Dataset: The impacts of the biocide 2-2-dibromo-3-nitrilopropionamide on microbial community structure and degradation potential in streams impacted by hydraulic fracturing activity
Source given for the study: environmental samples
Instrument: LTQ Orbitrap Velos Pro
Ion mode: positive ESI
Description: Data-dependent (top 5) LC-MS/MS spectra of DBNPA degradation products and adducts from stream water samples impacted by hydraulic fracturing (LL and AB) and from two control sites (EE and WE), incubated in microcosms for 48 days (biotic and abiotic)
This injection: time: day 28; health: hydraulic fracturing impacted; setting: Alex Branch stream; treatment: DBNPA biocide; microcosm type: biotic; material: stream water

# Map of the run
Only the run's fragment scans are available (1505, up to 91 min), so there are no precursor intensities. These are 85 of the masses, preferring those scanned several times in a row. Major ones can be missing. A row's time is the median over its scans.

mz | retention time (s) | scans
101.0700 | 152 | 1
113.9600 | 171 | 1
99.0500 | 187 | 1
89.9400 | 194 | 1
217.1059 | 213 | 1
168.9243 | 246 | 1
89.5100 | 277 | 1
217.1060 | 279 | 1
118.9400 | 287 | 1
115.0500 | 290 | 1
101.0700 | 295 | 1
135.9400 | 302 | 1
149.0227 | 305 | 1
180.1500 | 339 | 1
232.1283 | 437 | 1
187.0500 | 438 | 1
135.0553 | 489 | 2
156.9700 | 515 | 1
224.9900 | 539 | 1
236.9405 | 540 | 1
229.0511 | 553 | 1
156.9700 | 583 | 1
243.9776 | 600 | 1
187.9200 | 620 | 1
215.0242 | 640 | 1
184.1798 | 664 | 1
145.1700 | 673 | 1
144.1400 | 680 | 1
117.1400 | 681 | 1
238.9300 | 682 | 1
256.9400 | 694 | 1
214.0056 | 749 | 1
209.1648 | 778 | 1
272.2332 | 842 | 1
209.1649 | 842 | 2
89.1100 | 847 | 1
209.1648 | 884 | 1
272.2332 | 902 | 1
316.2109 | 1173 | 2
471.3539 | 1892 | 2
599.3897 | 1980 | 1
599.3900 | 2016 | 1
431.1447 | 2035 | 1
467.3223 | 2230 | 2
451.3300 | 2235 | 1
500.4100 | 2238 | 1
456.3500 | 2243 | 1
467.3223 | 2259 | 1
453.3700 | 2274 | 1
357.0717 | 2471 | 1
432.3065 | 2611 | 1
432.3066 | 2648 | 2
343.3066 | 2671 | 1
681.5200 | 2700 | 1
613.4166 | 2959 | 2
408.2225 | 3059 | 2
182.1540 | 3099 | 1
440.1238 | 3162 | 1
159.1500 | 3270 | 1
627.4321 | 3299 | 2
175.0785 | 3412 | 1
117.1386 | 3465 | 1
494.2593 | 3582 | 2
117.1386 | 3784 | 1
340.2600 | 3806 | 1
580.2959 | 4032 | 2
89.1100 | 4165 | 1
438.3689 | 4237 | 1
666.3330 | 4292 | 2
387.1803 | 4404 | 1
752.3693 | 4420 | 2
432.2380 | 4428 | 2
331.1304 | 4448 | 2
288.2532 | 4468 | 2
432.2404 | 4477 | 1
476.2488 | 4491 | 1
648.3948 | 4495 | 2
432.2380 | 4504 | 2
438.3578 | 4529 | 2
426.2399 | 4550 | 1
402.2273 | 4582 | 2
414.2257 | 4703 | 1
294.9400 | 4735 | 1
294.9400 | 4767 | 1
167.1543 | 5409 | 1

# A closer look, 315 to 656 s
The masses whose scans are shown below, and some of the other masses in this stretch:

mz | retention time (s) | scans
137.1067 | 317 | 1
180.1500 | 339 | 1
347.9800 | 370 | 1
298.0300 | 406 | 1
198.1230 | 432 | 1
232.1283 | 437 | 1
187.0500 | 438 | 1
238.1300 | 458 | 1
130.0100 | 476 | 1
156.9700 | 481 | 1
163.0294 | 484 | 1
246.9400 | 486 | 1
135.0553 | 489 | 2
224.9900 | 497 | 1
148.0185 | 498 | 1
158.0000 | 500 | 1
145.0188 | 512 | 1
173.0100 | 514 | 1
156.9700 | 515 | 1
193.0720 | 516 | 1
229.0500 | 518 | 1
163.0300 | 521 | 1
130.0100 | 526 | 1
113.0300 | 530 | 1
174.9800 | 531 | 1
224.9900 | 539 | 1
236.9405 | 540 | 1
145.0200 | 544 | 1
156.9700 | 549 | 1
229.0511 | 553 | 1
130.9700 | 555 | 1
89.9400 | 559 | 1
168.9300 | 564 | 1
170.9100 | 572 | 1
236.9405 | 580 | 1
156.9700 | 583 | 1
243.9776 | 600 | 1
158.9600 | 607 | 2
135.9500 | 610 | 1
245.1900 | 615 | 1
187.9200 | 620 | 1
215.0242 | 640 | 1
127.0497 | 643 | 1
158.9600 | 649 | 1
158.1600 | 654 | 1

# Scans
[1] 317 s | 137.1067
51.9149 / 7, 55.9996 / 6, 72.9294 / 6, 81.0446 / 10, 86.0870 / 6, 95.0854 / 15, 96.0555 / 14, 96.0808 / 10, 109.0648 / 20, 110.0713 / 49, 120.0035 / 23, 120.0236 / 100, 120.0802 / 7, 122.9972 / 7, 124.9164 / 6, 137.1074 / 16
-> Best ion formula, uncertain: C8H13N2+. Possibly formed in the source. Some main peaks are unassigned, so the spectrum may be mixed.

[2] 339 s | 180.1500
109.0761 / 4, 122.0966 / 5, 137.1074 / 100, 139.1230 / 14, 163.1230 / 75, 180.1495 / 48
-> C10H18N3+; most likely C10H17N3 as [M+H]+. No structure assigned.
Fragment ions: m/z 122.0966 C8H12N+ (C2H6N2 lost) | m/z 137.1074 C8H13N2+ (C2H5N lost) | m/z 139.1230 C8H15N2+ (C2H3N lost) | m/z 163.1230 C10H15N2+ (NH3 lost) | m/z 180.1495 precursor

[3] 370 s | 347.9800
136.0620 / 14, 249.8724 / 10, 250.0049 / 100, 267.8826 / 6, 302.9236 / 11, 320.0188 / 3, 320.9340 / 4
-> Losses from the precursor: C2H7N to 302.9236, H3PO4 to 250.0049.

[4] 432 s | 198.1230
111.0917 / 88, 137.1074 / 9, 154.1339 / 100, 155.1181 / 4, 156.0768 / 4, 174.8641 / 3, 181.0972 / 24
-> The ion is C9H16N3O2+.
Fragment ions: m/z 111.0917 C6H11N2+ (C3H5NO2 lost) | m/z 137.1074 C8H13N2+ (CH3NO2 lost) | m/z 154.1339 C8H16N3+ (CO2 lost) | m/z 155.1181 C8H15N2O+ (HNCO lost) | m/z 156.0768 C6H10N3O2+ (C3H6 lost) | m/z 181.0972 C9H13N2O2+ (NH3 lost)

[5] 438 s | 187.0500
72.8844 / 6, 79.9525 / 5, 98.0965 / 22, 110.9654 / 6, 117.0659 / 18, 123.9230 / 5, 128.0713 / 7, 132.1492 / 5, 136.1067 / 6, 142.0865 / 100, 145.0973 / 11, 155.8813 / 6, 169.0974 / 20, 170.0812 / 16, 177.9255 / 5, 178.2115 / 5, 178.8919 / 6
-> Unassigned.

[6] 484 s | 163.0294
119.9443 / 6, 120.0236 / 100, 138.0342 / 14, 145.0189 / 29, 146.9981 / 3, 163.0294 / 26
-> Losses from the precursor: H2O to 145.0189, HNCO to 120.0236.

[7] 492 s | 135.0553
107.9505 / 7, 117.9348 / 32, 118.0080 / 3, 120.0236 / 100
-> Best ion formula, uncertain: C7H7N2O+. Some main peaks are unassigned, so the spectrum may be mixed.

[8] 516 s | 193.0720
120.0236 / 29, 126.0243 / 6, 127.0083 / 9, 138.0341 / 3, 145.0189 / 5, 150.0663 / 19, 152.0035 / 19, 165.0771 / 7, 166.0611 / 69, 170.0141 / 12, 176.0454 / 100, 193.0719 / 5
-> C8H9N4O2+; most likely C8H8N4O2 as [M+H]+. No structure assigned.
Fragment ions: m/z 150.0663 C7H8N3O+ (HNCO lost) | m/z 165.0771 C7H9N4O+ (CO lost) | m/z 166.0611 C7H8N3O2+ (HCN lost) | m/z 176.0454 C8H6N3O2+ (NH3 lost) | m/z 193.0719 precursor

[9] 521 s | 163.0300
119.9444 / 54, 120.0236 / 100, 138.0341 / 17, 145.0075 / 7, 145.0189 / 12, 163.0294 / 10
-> Losses from the precursor: H2O to 145.0189, HNCO to 120.0236.

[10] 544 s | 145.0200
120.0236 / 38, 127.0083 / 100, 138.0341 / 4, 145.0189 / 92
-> Reads as aluminium adduct ion (AlC3H6N2O3+).

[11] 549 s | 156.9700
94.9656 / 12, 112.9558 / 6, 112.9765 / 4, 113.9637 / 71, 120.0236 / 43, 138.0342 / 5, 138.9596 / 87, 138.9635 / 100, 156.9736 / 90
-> Reads as inorganic or metal-containing ion.

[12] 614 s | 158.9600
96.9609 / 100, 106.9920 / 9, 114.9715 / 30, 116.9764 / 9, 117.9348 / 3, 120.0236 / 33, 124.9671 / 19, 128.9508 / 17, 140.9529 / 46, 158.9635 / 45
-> Reads as inorganic or metal-containing ion.

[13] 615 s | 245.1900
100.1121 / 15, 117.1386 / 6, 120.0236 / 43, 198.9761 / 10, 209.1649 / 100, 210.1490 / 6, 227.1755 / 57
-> No confident match or formula.

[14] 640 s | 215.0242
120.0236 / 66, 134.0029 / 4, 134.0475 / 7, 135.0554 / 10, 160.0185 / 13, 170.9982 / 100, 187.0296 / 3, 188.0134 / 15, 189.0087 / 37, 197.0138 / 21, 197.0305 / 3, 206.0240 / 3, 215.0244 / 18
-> Reads as calcium adduct ion (CaC10H9NO2+).

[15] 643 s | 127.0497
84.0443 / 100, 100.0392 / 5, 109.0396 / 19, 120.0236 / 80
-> C5H7N2O2+; most likely C5H6N2O2 as [M+H]+. No structure assigned.
Fragment ions: m/z 84.0443 C4H6NO+ (HNCO lost) | m/z 100.0392 C4H6NO2+ (HCN lost) | m/z 109.0396 C5H5N2O+ (H2O lost)
Chance of each structure for C5H6N2O2 [M+H]+: Thymine, Cc1cnc(O)nc1O, p=0.21 | 6-methyl-1H-pyrimidine-2,4-dione, Cc1cc(=O)[nH]c(=O)[nH]1, p=0.09 | something else, p=0.70

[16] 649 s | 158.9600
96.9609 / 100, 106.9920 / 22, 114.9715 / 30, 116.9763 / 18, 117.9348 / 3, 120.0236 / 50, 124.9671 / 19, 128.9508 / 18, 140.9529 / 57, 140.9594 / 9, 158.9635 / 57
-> Reads as inorganic or metal-containing ion.

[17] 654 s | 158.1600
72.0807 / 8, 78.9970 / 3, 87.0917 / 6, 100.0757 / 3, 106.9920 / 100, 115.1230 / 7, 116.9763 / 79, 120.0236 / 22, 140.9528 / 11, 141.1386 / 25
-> No confident match or formula.

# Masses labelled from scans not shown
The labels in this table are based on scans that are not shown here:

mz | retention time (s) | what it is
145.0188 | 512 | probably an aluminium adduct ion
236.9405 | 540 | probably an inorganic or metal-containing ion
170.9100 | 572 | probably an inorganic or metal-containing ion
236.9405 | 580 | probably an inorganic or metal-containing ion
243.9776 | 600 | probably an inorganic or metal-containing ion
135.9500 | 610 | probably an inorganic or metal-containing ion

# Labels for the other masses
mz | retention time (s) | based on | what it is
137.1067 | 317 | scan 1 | tentatively C8H13N2+ (the spectrum may be mixed)
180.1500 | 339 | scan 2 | probably C10H17N3 [M+H]+
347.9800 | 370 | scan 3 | no label
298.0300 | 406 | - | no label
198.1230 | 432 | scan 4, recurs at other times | C9H16N3O2+ (perhaps background, or a peak's tail)
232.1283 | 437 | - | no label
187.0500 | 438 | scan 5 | no label
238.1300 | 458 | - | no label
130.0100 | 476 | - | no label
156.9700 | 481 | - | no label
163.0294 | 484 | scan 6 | no label
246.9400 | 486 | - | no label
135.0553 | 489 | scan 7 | tentatively C7H7N2O+ (the spectrum may be mixed)
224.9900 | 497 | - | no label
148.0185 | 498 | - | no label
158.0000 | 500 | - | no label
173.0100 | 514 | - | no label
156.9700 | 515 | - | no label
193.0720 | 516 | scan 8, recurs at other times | probably C8H8N4O2 [M+H]+ (perhaps background, or a peak's tail)
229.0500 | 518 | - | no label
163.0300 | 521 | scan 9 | no label
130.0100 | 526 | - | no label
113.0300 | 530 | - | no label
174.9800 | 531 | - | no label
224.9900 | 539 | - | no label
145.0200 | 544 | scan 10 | probably an aluminium adduct ion
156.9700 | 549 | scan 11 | probably an inorganic or metal-containing ion
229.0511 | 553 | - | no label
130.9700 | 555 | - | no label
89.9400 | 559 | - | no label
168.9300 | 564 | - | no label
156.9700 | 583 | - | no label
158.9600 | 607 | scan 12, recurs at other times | probably an inorganic or metal-containing ion (perhaps background, or a peak's tail)
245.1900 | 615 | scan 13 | no label
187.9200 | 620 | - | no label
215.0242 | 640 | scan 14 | probably a calcium adduct ion
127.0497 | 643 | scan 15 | probably C5H6N2O2 [M+H]+
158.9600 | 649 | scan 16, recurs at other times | probably an inorganic or metal-containing ion (perhaps background, or a peak's tail)
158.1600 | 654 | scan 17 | no label